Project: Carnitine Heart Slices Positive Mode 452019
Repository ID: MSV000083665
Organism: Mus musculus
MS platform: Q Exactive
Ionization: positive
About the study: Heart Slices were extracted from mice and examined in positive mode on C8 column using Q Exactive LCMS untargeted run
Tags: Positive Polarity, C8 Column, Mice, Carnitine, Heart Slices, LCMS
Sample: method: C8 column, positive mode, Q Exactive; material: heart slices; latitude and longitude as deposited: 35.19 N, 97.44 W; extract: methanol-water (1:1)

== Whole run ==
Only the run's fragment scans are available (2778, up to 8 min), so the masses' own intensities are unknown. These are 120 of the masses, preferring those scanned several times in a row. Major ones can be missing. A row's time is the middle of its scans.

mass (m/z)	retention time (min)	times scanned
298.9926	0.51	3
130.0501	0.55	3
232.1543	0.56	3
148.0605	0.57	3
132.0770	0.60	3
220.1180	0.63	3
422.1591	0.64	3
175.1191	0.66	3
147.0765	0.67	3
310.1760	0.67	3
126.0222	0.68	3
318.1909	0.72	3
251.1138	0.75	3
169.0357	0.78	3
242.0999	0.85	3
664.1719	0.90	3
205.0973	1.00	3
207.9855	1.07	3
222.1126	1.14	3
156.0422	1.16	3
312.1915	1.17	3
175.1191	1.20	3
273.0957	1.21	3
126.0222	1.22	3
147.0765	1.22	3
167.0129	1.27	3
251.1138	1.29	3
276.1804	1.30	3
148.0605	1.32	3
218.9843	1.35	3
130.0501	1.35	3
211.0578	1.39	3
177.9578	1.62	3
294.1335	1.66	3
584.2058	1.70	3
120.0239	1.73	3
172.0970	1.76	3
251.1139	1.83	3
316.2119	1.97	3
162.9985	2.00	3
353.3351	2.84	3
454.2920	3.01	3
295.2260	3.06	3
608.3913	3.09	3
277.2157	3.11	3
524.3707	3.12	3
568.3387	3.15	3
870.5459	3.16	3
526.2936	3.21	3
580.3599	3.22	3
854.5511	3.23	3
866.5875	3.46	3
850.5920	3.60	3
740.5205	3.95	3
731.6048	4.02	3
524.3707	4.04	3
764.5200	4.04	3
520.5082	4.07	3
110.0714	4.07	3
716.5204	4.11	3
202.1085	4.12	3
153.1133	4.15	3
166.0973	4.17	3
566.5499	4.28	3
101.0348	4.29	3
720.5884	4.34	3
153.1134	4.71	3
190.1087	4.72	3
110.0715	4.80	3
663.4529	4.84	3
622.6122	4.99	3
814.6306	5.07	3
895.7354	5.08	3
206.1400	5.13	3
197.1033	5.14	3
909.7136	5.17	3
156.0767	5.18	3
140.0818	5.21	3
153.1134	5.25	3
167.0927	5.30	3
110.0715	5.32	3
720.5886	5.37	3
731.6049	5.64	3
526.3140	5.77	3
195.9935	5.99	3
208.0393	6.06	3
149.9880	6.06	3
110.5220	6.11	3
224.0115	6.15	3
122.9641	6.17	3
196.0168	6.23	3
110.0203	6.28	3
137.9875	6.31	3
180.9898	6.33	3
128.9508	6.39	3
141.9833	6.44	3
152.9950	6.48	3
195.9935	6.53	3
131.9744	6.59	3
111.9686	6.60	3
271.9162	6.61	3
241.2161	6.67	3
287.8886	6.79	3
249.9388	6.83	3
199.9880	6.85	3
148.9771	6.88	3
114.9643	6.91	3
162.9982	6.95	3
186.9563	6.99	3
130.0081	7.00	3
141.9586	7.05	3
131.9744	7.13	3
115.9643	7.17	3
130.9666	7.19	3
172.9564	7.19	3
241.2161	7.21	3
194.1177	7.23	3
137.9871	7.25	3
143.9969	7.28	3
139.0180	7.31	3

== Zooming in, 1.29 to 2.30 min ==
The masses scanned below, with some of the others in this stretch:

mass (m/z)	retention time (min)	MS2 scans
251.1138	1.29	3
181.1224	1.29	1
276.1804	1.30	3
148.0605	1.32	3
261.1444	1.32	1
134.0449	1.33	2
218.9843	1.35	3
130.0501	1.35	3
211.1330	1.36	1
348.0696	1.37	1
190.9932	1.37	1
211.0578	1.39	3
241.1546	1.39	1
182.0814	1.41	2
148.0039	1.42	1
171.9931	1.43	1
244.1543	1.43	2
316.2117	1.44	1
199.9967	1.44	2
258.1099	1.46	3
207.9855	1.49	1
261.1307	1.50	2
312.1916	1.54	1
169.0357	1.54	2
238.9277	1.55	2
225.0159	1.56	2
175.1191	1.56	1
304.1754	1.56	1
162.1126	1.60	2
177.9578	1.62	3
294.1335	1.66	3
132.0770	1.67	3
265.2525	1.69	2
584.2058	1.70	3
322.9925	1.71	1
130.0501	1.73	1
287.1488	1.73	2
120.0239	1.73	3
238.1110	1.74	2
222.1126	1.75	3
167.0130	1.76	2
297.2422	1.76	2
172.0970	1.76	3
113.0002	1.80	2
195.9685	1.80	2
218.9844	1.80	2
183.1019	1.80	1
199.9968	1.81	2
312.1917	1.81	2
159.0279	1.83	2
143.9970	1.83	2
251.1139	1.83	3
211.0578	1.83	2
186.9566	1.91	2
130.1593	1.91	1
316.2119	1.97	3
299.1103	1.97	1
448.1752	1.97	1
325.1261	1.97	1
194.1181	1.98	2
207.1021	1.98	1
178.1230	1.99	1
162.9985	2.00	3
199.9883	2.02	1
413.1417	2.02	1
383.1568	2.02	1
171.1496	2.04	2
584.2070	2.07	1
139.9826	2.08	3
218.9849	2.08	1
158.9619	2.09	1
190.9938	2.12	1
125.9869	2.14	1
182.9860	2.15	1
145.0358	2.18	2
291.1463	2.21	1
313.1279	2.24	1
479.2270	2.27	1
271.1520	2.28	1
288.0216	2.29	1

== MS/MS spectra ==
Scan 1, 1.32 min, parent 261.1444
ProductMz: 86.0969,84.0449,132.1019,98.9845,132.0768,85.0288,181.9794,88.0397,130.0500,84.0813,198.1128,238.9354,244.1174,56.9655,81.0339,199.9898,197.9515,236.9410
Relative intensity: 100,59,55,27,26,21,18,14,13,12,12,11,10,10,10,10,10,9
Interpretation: Ion C11H21N2O5+, likely [M+H]+ of C11H20N2O5; structure open. Likely class: Carboxylic acids and derivatives.
Possible structures for C11H20N2O5 [M+H]+ (probability):
gamma-Glu-Ile, CCC(C)C(NC(=O)CCC(N)C(=O)O)C(=O)O, p=0.23
gamma-Glutamylleucine, CC(C)CC(NC(=O)CCC(N)C(=O)O)C(=O)O, p=0.19
Glu-Leu, CC(C)CC(NC(=O)C(N)CCC(=O)O)C(=O)O, p=0.03
none of these, p=0.55
Annotated peaks:
81.0339: C5H5O+
84.0449: C4H6NO+
84.0813: C5H10N+
85.0288: C4H5O2+
86.0969: C5H12N+
88.0397: C3H6NO2+
130.0500: C5H8NO3+
132.1019: C6H14NO2+
198.1128: C10H16NO3+ loss of CH5NO2
244.1174: C11H18NO5+ loss of NH3

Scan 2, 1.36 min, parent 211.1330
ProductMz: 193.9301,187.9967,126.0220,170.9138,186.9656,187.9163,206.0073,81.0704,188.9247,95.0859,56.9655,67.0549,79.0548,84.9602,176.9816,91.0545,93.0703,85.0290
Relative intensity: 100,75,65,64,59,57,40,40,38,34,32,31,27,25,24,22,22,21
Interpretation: Fragments with one fitting formula: 95.0859 C7H11+, 93.0703 C7H9+, 91.0545 C7H7+, 85.0290 C4H5O2+, 81.0704 C6H9+, 79.0548 C6H7+, 67.0549 C5H7+. Often a marker: 91.0545 (benzyl or tropylium); isomers are possible.

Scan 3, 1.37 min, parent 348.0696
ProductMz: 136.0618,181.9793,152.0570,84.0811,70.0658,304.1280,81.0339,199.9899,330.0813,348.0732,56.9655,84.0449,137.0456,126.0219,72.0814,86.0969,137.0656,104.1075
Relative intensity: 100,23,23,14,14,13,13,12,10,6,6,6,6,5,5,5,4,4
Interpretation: Tentatively adenosine 5'-monophosphate, Nc1ncnc2c1ncn2C1OC(COP(=O)(O)O)C(O)C1O (C10H14N5O7P, [M+H]+).
Possible structures for C10H14N5O7P [M+H]+ (probability):
adenosine 5'-monophosphate, Nc1ncnc2c1ncn2C1OC(COP(=O)(O)O)C(O)C1O, p=0.61
2'-Adenylic acid, Nc1ncnc2c1ncn2C1OC(CO)C(O)C1OP(=O)(O)O, p=0.06
3'-AMP, Nc1ncnc2c1ncn2C1OC(CO)C(OP(=O)(O)O)C1O, p=0.05
none of these, p=0.28
Annotated peaks:
70.0658: C4H8N+
72.0814: C4H10N+
81.0339: C5H5O+
84.0449: C4H6NO+
84.0811: C5H10N+
86.0969: C5H12N+
136.0618: C5H6N5+
152.0570: C5H6N5O+
348.0732: precursor

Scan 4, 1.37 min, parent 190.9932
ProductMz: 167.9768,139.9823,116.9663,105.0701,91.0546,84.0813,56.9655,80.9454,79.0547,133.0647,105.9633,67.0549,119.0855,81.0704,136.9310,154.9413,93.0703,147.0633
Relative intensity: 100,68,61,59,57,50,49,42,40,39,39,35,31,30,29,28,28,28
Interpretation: Likely inorganic or metal-containing ion. A better scan would help confirm this.

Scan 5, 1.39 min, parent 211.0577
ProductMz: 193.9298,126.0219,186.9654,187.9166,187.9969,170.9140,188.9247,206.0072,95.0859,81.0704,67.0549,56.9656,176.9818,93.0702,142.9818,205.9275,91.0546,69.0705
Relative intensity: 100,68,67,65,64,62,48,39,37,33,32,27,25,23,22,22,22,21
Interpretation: Fragments with one fitting formula: 81.0704 C6H9+, 69.0705 C5H9+, 67.0549 C5H7+.

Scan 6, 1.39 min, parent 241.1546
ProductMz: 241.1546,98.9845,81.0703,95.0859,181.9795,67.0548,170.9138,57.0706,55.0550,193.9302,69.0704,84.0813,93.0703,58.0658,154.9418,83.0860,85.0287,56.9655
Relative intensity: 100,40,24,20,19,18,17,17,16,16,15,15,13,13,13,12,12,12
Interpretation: Tentative composition C12H21N2O3+. The call may need more than this one scan.
Annotated peaks:
55.0550: C4H7+
57.0706: C4H9+
58.0658: C3H8N+
67.0548: C5H7+
69.0704: C5H9+
81.0703: C6H9+
83.0860: C6H11+
84.0813: C5H10N+
85.0287: C4H5O2+
93.0703: C7H9+
95.0859: C7H11+
241.1546: precursor

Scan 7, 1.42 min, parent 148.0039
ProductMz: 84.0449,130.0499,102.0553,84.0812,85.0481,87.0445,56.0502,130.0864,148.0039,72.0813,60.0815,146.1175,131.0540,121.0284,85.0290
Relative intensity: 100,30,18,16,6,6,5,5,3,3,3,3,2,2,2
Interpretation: Tentative composition C2H7NNaO3S+. The call may need more than this one scan. Some main peaks are unassigned, so the spectrum may be mixed.

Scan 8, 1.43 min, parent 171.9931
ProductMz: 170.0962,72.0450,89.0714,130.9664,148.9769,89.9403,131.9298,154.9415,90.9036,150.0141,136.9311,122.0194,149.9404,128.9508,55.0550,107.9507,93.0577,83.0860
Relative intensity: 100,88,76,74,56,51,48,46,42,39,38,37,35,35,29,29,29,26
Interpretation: Likely inorganic or metal-containing ion. A better scan would help confirm this.

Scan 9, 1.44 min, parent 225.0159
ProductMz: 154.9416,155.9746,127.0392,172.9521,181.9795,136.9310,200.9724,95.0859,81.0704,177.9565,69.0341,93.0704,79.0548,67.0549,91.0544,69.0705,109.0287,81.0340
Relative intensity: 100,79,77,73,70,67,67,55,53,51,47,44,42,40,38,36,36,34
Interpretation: Neutral losses: H3PO4 to 127.0392. Fragments with one fitting formula: 81.0340 C5H5O+, 69.0705 C5H9+, 69.0341 C4H5O+, 67.0549 C5H7+.

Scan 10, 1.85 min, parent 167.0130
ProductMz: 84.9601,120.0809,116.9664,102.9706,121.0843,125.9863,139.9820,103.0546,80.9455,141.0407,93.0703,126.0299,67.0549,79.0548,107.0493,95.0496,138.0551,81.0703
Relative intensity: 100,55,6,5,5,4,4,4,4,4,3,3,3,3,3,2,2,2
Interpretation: Reads as calcium adduct ion (CaC5H7N2O2+). A better scan would help confirm this.

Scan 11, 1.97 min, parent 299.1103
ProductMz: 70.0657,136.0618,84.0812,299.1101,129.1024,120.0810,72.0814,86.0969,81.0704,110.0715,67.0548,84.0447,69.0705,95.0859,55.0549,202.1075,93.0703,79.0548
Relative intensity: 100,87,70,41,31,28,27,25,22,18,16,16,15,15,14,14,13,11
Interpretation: Fragments with one fitting formula: 120.0810 C8H10N+, 110.0715 C5H8N3+, 95.0859 C7H11+, 93.0703 C7H9+, 86.0969 C5H12N+, 84.0812 C5H10N+, 84.0447 C4H6NO+, 81.0704 C6H9+, 79.0548 C6H7+, 72.0814 C4H10N+, 70.0657 C4H8N+, 69.0705 C5H9+, 67.0548 C5H7+, 55.0549 C4H7+. Often a marker: 120.0810 (phenylalanine immonium), 110.0715 (histidine immonium), 86.0969 (leucine or isoleucine immonium); isomers are possible.

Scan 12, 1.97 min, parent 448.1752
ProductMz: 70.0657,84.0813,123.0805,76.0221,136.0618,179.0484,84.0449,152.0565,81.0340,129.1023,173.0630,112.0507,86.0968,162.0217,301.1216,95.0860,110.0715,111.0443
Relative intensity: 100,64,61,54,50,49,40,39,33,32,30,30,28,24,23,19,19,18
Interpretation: Tentative composition C18H30N3O8S+.
Annotated peaks:
70.0657: C4H8N+
76.0221: C2H6NS+
81.0340: C5H5O+
84.0449: C4H6NO+
84.0813: C5H10N+
86.0968: C5H12N+
95.0860: C7H11+
110.0715: C5H8N3+
111.0443: C6H7O2+
112.0507: C4H6N3O+
123.0805: C8H11O+
129.1023: C6H13N2O+
136.0618: C4H10NO4+
152.0565: C4H10NO5+
173.0630: C8H13O2S+
179.0484: C5H11N2O3S+
301.1216: C13H21N2O4S+

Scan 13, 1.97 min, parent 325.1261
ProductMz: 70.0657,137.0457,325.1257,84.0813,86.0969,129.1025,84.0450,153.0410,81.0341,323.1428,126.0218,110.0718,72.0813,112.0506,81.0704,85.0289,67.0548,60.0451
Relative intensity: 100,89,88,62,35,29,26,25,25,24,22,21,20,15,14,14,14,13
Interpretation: Fragments with one fitting formula: 112.0506 C4H6N3O+, 86.0969 C5H12N+, 85.0289 C4H5O2+, 84.0813 C5H10N+, 84.0450 C4H6NO+, 81.0704 C6H9+, 81.0341 C5H5O+, 72.0813 C4H10N+, 70.0657 C4H8N+, 67.0548 C5H7+, 60.0451 C2H6NO+. Often a marker: 86.0969 (leucine or isoleucine immonium), 84.0813 (lysine or pipecolate immonium), 84.0450 (glutamate or glutamine fragment); isomers are possible.

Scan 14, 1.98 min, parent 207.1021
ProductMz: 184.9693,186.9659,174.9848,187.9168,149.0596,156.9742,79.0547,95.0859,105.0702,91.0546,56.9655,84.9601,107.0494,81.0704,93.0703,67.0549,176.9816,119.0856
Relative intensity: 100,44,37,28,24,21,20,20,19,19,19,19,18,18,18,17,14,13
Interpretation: Fragments with one fitting formula: 119.0856 C9H11+, 105.0702 C8H9+, 95.0859 C7H11+, 93.0703 C7H9+, 91.0546 C7H7+, 81.0704 C6H9+, 79.0547 C6H7+, 67.0549 C5H7+. Often a marker: 91.0546 (benzyl or tropylium); isomers are possible.

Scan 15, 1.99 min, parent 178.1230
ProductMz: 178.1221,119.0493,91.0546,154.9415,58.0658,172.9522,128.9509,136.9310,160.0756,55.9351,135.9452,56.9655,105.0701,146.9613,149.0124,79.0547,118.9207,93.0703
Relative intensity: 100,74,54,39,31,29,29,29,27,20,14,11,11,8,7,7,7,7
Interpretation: Tentative composition C11H16NO+.

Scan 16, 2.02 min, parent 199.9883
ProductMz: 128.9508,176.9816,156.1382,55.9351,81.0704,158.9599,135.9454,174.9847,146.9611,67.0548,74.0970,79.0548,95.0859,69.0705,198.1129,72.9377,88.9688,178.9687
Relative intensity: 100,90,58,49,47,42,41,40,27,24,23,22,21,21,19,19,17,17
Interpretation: Likely inorganic or metal-containing ion.

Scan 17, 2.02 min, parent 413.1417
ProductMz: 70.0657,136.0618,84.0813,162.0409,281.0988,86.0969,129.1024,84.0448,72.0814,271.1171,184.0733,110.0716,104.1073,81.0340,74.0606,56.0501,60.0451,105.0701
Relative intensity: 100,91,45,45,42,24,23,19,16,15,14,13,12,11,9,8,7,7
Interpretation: Tentatively N6-Threonylcarbamoyladenosine, CC(O)C(NC(=O)Nc1ncnc2c1ncn2C1OC(CO)C(O)C1O)C(=O)O (C15H20N6O8, [M+H]+).
Possible structures for C15H20N6O8 [M+H]+ (probability):
N6-Threonylcarbamoyladenosine, CC(O)C(NC(=O)Nc1ncnc2c1ncn2C1OC(CO)C(O)C1O)C(=O)O, p=0.68
none of these, p=0.32
Annotated peaks:
56.0501: C3H6N+
60.0451: C2H6NO+
70.0657: C4H8N+
72.0814: C4H10N+
74.0606: C3H8NO+
81.0340: C5H5O+
84.0448: C4H6NO+
84.0813: C5H10N+
86.0969: C5H12N+
104.1073: C5H14NO+
105.0701: C8H9+
110.0716: C5H8N3+
129.1024: C6H13N2O+

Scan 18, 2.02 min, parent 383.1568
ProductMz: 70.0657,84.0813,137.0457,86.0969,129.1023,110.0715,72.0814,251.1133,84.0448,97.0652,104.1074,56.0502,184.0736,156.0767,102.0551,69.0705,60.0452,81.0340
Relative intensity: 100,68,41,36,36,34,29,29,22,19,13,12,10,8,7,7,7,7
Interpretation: Tentative composition C19H24N2NaO5+. Another ion of the same compound would help confirm this.
Annotated peaks:
56.0502: C3H6N+
60.0452: C2H6NO+
69.0705: C5H9+
70.0657: C4H8N+
72.0814: C4H10N+
81.0340: C5H5O+
84.0448: C4H6NO+
84.0813: C5H10N+
86.0969: C5H12N+
97.0652: C6H9O+
102.0551: C4H8NO2+
104.1074: C5H14NO+
129.1023: C6H13N2O+
137.0457: C4H9O5+

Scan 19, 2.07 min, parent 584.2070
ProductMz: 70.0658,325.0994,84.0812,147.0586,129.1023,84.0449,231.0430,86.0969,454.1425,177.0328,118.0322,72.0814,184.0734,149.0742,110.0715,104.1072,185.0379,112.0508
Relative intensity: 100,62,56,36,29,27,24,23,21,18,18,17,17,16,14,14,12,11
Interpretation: Tentative composition C21H38N5O10S2+.
Possible structures for C21H37N5O10S2 [M+H]+ (probability):
CC(C)(CO)C(O)C(=O)NCCC(=O)NCCSSCC(NC(=O)CCC(N)C(=O)O)C(=O)NCC(=O)O (in silico), p=0.16
none of these, p=0.84
Annotated peaks:
70.0658: C4H8N+
72.0814: C4H10N+
84.0449: C4H6NO+
84.0812: C5H10N+
86.0969: C5H12N+
104.1072: C5H14NO+
110.0715: C5H8N3+
112.0508: C4H6N3O+
118.0322: C4H8NOS+
129.1023: C6H13N2O+
147.0586: C5H11N2OS+
149.0742: C5H13N2OS+
177.0328: C5H9N2O3S+
185.0379: C7H9N2O2S+

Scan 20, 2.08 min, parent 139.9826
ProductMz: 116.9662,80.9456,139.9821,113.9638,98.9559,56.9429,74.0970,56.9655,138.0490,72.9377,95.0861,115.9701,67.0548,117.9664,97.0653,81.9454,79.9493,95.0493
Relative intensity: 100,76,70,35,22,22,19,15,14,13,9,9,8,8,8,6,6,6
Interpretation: Likely inorganic or metal-containing ion.

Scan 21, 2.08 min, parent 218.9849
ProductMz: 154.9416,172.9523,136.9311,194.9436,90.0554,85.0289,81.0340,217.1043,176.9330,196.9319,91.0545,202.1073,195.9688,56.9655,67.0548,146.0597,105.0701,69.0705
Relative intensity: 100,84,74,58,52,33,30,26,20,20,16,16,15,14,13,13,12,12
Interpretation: Likely inorganic or metal-containing ion.

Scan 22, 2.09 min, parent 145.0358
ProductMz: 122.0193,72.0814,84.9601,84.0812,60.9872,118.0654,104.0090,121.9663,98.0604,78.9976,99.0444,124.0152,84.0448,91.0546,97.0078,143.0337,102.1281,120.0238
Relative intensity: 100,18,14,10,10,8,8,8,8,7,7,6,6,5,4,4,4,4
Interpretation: Fragments with one fitting formula: 99.0444 C5H7O2+, 84.0448 C4H6NO+.

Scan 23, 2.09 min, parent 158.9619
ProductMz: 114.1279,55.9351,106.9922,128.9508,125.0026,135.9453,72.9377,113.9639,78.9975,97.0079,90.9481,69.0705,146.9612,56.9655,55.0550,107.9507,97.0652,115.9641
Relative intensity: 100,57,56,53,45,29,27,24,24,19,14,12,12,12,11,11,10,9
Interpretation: Likely salt cluster ion.

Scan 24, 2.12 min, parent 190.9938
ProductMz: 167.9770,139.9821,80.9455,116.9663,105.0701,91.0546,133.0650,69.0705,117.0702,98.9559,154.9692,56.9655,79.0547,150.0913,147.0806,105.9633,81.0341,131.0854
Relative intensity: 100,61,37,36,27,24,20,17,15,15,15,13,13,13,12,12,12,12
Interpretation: Likely inorganic or metal-containing ion. A better scan would help confirm this.

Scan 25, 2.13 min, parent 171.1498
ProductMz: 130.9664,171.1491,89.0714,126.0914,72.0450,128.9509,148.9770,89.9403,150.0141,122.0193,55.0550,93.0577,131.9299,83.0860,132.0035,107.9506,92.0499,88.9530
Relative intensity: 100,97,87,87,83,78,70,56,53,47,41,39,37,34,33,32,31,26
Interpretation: Neutral losses: C2H7N to 126.0914. Fragments with one fitting formula: 89.0714 C3H9N2O+, 83.0860 C6H11+, 72.0450 C3H6NO+, 55.0550 C4H7+.

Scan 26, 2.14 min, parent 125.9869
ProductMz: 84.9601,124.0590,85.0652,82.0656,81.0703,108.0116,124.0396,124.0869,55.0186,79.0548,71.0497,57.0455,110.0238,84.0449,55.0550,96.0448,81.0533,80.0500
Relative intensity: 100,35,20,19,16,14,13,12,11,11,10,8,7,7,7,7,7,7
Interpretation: No annotation.

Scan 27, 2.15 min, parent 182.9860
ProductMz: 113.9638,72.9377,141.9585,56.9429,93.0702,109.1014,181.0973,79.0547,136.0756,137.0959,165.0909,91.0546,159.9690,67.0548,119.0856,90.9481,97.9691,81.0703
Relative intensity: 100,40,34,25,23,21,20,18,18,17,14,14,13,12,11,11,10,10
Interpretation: Reads as iron adduct ion (FeC5H7N2O2+).

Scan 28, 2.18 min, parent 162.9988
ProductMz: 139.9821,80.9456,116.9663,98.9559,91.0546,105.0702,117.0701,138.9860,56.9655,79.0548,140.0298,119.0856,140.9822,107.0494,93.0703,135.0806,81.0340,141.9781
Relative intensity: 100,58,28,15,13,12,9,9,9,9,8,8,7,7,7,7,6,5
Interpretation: Likely inorganic or metal-containing ion. A better scan would help confirm this.

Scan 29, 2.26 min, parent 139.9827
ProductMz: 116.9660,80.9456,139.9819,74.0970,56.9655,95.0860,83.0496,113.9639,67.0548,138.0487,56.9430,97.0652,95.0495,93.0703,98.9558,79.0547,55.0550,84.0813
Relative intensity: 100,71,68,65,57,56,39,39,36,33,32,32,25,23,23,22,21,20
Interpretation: Likely inorganic or metal-containing ion. A better scan would help confirm this.

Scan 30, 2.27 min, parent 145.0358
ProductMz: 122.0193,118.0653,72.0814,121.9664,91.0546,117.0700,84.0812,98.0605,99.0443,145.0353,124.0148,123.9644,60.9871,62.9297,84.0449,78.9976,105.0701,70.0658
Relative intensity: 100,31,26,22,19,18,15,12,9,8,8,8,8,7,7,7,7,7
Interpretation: Fragments with one fitting formula: 99.0443 C5H7O2+, 84.0449 C4H6NO+.

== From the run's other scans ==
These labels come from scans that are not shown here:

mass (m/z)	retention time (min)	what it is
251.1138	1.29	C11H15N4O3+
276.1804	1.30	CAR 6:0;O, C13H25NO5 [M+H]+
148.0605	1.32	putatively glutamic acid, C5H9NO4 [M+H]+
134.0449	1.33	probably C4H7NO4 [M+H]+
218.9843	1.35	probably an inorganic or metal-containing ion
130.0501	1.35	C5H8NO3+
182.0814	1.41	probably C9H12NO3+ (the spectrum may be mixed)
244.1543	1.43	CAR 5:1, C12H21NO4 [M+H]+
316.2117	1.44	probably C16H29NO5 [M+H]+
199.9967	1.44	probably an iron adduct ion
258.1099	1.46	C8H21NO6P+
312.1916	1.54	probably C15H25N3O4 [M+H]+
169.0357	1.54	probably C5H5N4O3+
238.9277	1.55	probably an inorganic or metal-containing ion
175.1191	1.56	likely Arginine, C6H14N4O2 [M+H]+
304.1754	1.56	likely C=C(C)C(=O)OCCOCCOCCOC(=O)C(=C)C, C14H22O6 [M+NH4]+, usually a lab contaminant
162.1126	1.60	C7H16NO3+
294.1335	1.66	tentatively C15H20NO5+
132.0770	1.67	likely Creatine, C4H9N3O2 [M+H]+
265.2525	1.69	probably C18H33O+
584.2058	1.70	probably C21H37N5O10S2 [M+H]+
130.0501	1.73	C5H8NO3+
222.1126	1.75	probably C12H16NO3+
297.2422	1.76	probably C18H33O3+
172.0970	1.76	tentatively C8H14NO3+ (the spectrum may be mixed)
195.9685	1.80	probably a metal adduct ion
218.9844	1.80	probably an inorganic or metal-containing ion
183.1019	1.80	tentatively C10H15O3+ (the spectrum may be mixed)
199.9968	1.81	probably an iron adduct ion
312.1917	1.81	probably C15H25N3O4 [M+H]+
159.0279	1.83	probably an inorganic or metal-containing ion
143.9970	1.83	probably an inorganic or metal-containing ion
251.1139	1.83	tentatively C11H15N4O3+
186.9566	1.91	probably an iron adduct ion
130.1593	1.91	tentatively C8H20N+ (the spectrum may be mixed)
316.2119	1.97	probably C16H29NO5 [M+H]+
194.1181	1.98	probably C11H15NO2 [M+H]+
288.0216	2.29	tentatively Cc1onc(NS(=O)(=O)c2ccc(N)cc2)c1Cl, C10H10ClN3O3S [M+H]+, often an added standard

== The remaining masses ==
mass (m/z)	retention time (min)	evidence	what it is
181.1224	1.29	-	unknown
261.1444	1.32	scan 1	probably C11H20N2O5 [M+H]+
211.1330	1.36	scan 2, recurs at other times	unknown (perhaps background, or a peak's tail)
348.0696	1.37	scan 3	tentatively adenosine 5'-monophosphate, C10H14N5O7P [M+H]+
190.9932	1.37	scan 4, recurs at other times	probably an inorganic or metal-containing ion (perhaps background, or a peak's tail)
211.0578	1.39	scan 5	unknown
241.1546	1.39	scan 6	tentatively C12H21N2O3+
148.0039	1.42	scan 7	tentatively C2H7NNaO3S+ (the spectrum may be mixed)
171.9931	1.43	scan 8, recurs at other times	probably an inorganic or metal-containing ion (perhaps background, or a peak's tail)
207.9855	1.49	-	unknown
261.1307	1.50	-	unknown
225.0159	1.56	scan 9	unknown
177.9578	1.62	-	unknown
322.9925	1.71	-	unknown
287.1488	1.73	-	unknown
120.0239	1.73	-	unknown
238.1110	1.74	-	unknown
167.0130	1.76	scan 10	probably a calcium adduct ion
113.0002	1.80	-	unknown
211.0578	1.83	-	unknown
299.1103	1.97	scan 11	unknown
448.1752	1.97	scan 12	tentatively C18H30N3O8S+
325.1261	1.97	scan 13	unknown
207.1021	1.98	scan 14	unknown
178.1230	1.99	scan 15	tentatively C11H16NO+
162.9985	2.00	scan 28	probably an inorganic or metal-containing ion
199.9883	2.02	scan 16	probably an inorganic or metal-containing ion
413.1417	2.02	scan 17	tentatively N6-Threonylcarbamoyladenosine, C15H20N6O8 [M+H]+
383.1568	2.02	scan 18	tentatively C19H24N2NaO5+
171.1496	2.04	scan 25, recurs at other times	unknown (perhaps background, or a peak's tail)
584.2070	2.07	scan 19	tentatively C21H38N5O10S2+
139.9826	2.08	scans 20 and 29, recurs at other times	probably an inorganic or metal-containing ion (perhaps background, or a peak's tail)
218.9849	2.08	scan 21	probably an inorganic or metal-containing ion
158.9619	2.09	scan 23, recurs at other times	probably a salt cluster ion (perhaps background, or a peak's tail)
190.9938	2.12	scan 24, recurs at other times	probably an inorganic or metal-containing ion (perhaps background, or a peak's tail)
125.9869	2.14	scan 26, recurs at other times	unknown (perhaps background, or a peak's tail)
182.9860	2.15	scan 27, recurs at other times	probably an iron adduct ion (perhaps background, or a peak's tail)
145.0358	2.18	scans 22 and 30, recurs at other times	unknown (perhaps background, or a peak's tail)
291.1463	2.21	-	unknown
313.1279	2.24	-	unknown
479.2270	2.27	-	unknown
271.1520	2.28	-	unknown